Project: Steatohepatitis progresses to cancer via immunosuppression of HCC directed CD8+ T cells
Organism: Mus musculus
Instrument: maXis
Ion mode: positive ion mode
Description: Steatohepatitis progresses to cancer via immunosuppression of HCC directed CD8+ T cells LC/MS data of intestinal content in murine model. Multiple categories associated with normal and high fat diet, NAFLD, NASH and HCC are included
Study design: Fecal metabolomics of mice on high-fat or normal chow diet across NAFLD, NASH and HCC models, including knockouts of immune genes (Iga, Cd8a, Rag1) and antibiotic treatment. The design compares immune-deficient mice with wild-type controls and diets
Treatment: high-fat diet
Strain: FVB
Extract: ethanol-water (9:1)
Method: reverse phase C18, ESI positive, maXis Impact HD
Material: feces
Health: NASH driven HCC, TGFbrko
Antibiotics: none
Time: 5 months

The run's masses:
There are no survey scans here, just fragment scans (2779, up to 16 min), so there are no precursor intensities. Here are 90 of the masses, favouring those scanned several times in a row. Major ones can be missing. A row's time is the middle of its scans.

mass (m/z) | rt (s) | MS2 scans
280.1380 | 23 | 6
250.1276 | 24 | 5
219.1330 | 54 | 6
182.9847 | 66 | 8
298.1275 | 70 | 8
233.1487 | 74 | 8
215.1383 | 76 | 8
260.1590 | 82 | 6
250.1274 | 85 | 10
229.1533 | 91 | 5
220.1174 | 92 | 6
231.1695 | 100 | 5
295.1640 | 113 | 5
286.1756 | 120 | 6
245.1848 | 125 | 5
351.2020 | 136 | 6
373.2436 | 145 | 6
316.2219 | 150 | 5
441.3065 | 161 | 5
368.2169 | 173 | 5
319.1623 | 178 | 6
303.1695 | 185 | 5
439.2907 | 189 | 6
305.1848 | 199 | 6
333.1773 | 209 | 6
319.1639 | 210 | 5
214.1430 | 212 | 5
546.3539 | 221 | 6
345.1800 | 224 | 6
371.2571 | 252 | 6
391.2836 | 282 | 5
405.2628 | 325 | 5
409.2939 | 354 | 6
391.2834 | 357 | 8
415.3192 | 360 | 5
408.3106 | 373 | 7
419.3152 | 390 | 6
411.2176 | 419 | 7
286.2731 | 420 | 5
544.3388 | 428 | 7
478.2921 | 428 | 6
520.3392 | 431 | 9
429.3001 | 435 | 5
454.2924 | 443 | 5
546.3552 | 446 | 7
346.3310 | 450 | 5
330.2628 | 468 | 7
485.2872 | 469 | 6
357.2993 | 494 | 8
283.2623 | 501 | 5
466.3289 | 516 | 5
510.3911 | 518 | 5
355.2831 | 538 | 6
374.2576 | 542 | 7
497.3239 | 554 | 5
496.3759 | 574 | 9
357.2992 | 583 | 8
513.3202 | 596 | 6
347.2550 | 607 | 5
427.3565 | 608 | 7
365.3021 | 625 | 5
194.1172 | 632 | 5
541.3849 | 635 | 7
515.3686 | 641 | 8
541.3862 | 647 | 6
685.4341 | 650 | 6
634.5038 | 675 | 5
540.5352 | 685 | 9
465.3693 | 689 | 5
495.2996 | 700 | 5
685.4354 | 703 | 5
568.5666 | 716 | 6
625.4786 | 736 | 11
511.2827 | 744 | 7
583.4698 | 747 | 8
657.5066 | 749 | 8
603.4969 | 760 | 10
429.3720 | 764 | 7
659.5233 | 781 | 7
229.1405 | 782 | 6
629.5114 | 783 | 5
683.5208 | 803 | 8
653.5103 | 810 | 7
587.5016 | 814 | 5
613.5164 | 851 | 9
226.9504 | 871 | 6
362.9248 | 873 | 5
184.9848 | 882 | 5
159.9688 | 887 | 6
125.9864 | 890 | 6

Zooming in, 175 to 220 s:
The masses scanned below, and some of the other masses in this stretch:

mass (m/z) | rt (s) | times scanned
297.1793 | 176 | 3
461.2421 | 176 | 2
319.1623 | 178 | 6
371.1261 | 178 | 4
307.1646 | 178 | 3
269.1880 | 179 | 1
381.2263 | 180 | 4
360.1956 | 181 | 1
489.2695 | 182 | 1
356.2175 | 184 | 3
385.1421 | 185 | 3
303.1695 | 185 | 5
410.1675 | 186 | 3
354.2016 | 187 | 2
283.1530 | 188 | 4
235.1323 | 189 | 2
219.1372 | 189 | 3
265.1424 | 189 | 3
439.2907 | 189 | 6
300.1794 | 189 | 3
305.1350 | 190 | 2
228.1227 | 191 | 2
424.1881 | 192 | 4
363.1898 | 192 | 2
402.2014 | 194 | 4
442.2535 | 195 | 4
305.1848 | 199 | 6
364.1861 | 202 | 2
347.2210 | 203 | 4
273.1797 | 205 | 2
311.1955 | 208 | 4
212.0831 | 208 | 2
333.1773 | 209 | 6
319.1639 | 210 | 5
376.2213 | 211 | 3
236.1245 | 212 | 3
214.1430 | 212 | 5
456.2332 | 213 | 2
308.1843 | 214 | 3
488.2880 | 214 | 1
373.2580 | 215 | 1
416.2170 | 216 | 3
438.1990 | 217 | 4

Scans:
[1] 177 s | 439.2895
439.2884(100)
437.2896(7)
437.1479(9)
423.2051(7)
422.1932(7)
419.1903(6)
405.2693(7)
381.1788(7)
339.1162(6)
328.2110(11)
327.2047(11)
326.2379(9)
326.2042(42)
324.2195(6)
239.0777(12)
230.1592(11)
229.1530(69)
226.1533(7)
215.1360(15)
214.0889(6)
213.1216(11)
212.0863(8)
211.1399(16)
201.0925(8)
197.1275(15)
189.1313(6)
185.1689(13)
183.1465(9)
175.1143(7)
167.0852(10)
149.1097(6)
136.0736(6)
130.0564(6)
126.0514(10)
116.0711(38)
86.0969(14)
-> Ion C22H39N4O5+, likely [M+H]+ of C22H38N4O5; structure open. Likely class: Polypeptides. This scan alone may not settle the call.
Peak assignments: 439.2884: C22H39N4O5+ (precursor); 239.0777: C9H11N4O4+; 229.1530: C11H21N2O3+; 226.1533: C11H20N3O2+; 213.1216: C10H17N2O3+; 211.1399: C6H19N4O4+; 197.1275: C10H17N2O2+; 167.0852: C13H11+; 116.0711: C5H10NO2+; 86.0969: C5H12N+
Chance of each structure for C22H38N4O5 [M+H]+: CCC(C)C(N)C(=O)N1CCCC1C(=O)NC(CC(C)C)C(=O)N1CCCC1C(=O)O (in silico) (0.06); CC(C)CC(N)C(=O)N1CCCC1C(=O)NC(CC(C)C)C(=O)N1CCCC1C(=O)O (in silico) (0.05); CCC(C)C(NC(=O)C1CCCN1C(=O)C(N)CC(C)C)C(=O)N1CCCC1C(=O)O (in silico) (0.03); not listed (0.86)

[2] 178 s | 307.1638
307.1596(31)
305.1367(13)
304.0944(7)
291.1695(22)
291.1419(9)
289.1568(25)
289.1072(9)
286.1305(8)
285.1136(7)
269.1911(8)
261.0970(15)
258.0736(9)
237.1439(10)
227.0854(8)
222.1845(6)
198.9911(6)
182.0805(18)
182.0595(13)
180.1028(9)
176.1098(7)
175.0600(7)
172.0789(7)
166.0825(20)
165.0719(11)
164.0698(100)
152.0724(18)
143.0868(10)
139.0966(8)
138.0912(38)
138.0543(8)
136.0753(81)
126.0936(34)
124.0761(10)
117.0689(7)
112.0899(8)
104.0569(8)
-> Ion formula probably C16H23N2O4+. This scan alone may not settle the call.
Peak assignments: 182.0805: C9H12NO3+; 164.0698: C9H10NO2+; 138.0912: C8H12NO+; 138.0543: C7H8NO2+; 136.0753: C8H10NO+; 124.0761: C7H10NO+; 117.0689: C9H9+

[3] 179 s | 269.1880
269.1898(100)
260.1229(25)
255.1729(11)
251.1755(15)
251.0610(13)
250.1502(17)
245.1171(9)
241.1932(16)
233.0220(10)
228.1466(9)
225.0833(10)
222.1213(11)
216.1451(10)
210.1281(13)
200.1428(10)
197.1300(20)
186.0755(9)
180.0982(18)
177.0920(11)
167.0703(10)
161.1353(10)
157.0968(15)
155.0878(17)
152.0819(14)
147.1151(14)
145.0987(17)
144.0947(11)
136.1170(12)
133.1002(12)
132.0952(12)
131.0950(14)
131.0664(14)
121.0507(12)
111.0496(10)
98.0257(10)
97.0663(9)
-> Ion formula probably C19H25O+. This scan alone may not settle the call. Much of the strong signal is not assigned to this ion.

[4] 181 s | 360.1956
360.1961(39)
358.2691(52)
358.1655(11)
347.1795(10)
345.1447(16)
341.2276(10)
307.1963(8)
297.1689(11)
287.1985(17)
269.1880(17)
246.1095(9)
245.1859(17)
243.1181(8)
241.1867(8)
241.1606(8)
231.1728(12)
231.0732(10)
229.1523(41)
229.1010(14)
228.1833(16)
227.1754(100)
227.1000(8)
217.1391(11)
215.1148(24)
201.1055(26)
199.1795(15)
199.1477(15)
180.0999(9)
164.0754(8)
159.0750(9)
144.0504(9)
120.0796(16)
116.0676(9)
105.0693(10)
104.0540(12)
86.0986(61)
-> Ion formula probably C16H30N3O4S+. This scan alone may not settle the call.

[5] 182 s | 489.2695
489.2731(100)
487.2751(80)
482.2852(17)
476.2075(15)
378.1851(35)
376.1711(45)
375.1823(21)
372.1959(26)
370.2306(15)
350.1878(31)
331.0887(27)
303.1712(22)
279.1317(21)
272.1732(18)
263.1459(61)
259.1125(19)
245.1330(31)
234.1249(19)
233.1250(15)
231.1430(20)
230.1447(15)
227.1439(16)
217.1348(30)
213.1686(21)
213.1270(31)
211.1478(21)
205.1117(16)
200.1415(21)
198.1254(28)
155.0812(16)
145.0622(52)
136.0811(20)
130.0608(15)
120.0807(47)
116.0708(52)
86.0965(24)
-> Ion formula probably C25H37N4O6+. The call may need more than this one scan.
Peak assignments: 489.2731: C25H37N4O6+ (precursor); 376.1711: C18H24N4O5+•; 372.1959: C23H24N4O+•; 370.2306: C18H32N3O5+; 350.1878: C23H26O3+•; 303.1712: C17H23N2O3+; 279.1317: C14H19N2O4+; 259.1125: C19H15O+; 245.1330: C19H17+; 234.1249: C14H18O3+•; 233.1250: C8H17N4O4+; 227.1439: C16H19O+; 213.1270: C15H17O+; 211.1478: C16H19+; 155.0812: C7H11N2O2+; 145.0622: C8H7N3+•; 130.0608: C4H8N3O2+; 120.0807: C8H10N+; 116.0708: C5H10NO2+; 86.0965: C5H12N+

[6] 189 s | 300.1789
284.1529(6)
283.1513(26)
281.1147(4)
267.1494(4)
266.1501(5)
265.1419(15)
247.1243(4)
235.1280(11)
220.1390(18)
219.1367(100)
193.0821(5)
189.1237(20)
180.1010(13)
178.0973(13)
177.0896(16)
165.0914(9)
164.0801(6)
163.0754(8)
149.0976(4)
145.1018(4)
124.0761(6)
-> Ion formula probably C15H26NO5+. This scan alone may not settle the call.
Peak assignments: 265.1419: C15H21O4+ (loss of H2O + NH3); 219.1367: C14H19O2+; 180.1010: C10H14NO2+; 165.0914: C10H13O2+; 163.0754: C10H11O2+; 124.0761: C7H10NO+

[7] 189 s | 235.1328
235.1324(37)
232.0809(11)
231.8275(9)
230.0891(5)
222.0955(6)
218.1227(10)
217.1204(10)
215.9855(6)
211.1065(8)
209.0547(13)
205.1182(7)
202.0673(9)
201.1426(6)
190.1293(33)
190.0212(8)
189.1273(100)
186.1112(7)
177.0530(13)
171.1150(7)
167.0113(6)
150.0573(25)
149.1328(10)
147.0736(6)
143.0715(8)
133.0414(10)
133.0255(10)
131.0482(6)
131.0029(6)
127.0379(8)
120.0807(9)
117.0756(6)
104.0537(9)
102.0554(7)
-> The ion is C14H19O3+.

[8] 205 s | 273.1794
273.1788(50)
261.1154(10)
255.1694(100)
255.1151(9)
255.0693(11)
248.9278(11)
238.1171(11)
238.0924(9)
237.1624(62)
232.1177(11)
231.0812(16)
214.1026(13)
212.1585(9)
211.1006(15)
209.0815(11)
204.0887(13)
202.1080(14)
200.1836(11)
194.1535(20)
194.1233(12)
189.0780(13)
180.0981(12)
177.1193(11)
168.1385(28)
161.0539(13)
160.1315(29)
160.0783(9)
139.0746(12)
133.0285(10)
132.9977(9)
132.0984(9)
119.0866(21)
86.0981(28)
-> Ion formula probably C13H25N2O4+. Much of the strong signal is not assigned to this ion.

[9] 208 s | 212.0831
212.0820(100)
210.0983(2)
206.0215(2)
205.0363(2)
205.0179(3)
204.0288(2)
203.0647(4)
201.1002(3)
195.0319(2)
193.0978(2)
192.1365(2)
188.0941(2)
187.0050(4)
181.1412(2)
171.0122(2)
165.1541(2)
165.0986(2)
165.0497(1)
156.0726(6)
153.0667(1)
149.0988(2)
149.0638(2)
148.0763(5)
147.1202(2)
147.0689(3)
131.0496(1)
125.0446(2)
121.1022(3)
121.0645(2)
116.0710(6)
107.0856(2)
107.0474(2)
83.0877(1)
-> Fragments with one fitting formula: 107.0856 C8H11+.

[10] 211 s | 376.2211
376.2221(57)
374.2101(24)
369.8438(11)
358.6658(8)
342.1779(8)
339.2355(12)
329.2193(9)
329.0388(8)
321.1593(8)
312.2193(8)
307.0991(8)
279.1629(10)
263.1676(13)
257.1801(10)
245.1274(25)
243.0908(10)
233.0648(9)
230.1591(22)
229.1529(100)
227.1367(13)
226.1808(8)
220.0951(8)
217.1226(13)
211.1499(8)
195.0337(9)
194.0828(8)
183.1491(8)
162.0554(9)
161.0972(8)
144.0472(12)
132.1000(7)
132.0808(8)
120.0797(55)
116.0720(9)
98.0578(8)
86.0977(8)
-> Ion formula probably C20H30N3O4+.
Peak assignments: 376.2221: C20H30N3O4+ (precursor); 263.1676: C19H21N+•; 245.1274: C14H17N2O2+; 229.1529: C11H21N2O3+; 226.1808: C13H24NO2+; 220.0951: C12H14NO3+; 217.1226: C14H17O2+; 183.1491: C10H19N2O+; 162.0554: C9H8NO2+; 132.0808: C9H10N+; 120.0797: C8H10N+
Chance of each structure for C20H29N3O4 [M+H]+: Phe-Pro-Ile, CCC(C)C(NC(=O)C1CCCN1C(=O)C(N)Cc1ccccc1)C(=O)O (0.33); CC(C)C(NC(=O)C1CCN(C(=O)C(N)Cc2ccccc2)CC1)C(=O)O (0.08); not listed (0.59)

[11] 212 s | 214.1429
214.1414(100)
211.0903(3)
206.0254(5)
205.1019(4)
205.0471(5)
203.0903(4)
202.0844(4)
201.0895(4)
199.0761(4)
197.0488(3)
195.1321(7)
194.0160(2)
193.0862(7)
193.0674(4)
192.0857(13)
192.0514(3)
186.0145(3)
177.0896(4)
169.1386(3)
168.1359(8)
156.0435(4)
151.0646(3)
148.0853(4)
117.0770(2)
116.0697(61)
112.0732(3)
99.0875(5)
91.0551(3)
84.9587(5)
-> Fragments with one fitting formula: 116.0697 C5H10NO2+. Tentative formulas, best first: C11H20NO3+ 0.09.

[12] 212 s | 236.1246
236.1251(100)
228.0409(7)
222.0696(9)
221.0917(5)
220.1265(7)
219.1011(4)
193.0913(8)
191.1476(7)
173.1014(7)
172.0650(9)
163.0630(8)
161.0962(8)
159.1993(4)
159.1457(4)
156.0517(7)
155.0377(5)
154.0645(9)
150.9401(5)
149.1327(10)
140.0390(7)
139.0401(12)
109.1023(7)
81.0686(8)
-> Ion formula probably C11H19NNaO3+. Another ion of the same compound would help confirm this.

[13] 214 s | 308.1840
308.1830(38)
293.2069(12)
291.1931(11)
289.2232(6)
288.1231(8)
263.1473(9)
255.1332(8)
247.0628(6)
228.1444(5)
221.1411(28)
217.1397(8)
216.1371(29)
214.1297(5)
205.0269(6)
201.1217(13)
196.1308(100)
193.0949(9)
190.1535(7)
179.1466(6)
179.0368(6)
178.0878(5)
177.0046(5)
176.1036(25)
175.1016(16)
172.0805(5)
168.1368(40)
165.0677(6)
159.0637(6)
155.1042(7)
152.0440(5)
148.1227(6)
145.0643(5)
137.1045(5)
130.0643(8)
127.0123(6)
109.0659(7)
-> Ion formula probably C17H26NO4+.

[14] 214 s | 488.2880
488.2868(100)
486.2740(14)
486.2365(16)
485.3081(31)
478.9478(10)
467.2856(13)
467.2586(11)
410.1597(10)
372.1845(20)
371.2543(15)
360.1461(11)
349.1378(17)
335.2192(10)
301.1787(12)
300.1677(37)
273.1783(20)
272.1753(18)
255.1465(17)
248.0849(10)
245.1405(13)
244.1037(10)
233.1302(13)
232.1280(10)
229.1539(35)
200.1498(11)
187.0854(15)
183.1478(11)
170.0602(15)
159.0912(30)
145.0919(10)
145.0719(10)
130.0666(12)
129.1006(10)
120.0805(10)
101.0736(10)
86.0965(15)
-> Ion formula probably C25H38N5O5+. This scan alone may not settle the call.
Peak assignments: 488.2868: C25H38N5O5+ (precursor); 372.1845: C24H24N2O2+•; 371.2543: C19H35N2O5+; 349.1378: C15H19N5O5+•; 301.1787: C19H25O3+; 272.1753: C16H22N3O+; 244.1037: C8H14N5O4+; 232.1280: C9H18N3O4+; 229.1539: C11H21N2O3+; 200.1498: C8H18N5O+; 187.0854: C11H11N2O+; 170.0602: C11H8NO+; 159.0912: C10H11N2+; 145.0719: C4H9N4O2+; 120.0805: C8H10N+; 86.0965: C5H12N+

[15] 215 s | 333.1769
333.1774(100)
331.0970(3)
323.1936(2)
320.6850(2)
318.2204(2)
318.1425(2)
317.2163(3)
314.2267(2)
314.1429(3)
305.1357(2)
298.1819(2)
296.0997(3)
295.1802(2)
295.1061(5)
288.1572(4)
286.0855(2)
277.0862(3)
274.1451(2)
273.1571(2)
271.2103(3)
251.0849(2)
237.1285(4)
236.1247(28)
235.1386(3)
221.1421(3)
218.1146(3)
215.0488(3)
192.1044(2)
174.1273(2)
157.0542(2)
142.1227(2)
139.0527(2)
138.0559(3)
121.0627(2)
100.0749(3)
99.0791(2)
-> Ion formula probably C16H26N2NaO4+.
Peak assignments: 333.1774: C16H26N2NaO4+ (precursor); 288.1572: C15H23NNaO3+ (loss of CH3NO); 273.1571: C14H22N2NaO2+ (loss of C2H4O2); 236.1247: C11H19NNaO3+ (loss of C5H7NO); 218.1146: C11H17NNaO2+; 174.1273: C12H16N+; 142.1227: C8H16NO+; 121.0627: C6H10NaO+; 100.0749: C5H10NO+

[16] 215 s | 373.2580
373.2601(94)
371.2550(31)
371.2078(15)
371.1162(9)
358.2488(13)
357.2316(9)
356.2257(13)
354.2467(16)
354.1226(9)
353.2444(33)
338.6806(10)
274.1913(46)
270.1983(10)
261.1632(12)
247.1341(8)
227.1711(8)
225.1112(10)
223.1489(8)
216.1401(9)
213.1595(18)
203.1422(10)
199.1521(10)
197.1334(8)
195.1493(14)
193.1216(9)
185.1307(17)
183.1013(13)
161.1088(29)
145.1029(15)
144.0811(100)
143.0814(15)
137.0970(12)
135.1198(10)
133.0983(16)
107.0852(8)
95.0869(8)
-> The ion is C21H33N4O2+. This scan alone may not settle the call.

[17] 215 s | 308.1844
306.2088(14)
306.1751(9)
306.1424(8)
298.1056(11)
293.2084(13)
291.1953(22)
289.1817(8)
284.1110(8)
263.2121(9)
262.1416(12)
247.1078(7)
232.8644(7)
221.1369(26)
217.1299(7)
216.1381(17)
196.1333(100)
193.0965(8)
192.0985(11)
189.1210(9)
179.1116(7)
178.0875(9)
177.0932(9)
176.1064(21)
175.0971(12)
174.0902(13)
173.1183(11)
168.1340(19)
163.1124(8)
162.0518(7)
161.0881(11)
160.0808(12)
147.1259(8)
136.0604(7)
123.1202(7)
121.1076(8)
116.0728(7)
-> Ion C17H26NO4+, likely [M+H]+ of C17H25NO4; structure open.
Peak assignments: 262.1416: C15H20NO3+ (loss of C2H6O); 216.1381: C14H18NO+ (loss of C3H8O3); 196.1333: C11H18NO2+; 176.1064: C11H14NO+; 175.0971: C8H15O4+; 174.0902: C11H12NO+; 163.1124: C11H15O+; 136.0604: C4H10NO4+

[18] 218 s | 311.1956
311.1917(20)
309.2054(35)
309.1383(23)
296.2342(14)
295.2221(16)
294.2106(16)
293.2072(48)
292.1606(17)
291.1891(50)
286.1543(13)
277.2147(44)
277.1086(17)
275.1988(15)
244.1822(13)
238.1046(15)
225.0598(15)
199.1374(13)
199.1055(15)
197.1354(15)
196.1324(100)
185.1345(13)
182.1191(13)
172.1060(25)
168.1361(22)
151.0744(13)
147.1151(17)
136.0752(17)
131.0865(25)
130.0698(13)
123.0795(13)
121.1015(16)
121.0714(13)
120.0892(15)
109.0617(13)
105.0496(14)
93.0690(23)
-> Ion formula probably C16H27N2O4+. This scan alone may not settle the call. Much of the strong signal is not assigned to this ion.

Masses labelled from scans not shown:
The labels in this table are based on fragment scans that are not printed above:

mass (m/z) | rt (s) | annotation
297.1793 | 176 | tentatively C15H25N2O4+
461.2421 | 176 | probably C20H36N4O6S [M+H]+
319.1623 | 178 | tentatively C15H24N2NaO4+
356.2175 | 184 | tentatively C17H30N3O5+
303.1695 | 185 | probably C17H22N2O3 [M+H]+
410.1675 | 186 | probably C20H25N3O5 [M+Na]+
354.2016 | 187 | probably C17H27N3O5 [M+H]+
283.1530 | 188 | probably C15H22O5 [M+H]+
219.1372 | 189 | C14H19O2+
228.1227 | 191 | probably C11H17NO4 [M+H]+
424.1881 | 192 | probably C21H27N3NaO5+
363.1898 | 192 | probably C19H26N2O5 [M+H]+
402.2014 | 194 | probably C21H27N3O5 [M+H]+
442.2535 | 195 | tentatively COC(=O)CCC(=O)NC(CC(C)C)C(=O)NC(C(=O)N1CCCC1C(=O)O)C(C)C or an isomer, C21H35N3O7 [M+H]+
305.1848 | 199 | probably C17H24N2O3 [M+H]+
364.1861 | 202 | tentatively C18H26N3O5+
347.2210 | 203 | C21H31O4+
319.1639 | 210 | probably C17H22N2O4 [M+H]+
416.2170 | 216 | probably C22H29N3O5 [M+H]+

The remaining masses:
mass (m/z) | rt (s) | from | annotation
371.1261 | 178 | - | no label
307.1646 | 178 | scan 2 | tentatively C16H23N2O4+
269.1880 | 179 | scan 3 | tentatively C19H25O+ (the spectrum may be mixed)
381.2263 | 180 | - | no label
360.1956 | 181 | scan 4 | tentatively C16H30N3O4S+
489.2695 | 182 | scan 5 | tentatively C25H37N4O6+
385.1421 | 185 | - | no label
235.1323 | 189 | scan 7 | probably C14H19O3+
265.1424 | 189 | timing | probably [M+H-H2O]+ of the molecule that gives 283.1530 (C15H22O5)
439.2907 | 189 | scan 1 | probably C22H38N4O5 [M+H]+
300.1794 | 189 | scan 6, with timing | probably [M+NH4]+ of the molecule that gives 283.1530 (C15H22O5)
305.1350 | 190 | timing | probably [M+Na]+ of the molecule that gives 283.1530 (C15H22O5)
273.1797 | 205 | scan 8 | tentatively C13H25N2O4+ (the spectrum may be mixed)
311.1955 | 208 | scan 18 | tentatively C16H27N2O4+ (the spectrum may be mixed)
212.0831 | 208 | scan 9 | no label
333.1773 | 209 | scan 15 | tentatively C16H26N2NaO4+
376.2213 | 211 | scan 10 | tentatively C20H30N3O4+
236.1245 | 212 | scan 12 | tentatively C11H19NNaO3+
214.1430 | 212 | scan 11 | no label
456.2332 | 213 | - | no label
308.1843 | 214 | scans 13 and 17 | probably C17H25NO4 [M+H]+
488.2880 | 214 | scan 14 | tentatively C25H38N5O5+
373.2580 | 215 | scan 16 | probably C21H33N4O2+
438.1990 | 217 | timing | probably [M+Na]+ of the molecule that gives 416.2170 (C22H29N3O5)

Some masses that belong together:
- At 188 s, 4 masses probably come from one molecule, C15H22O5: 283.1530 [M+H]+, 305.1350 [M+Na]+, 300.1794 [M+NH4]+ and 265.1424 [M+H-H2O]+.
- At 216 s, 2 masses probably come from one molecule, C22H29N3O5: 416.2170 [M+H]+ and 438.1990 [M+Na]+.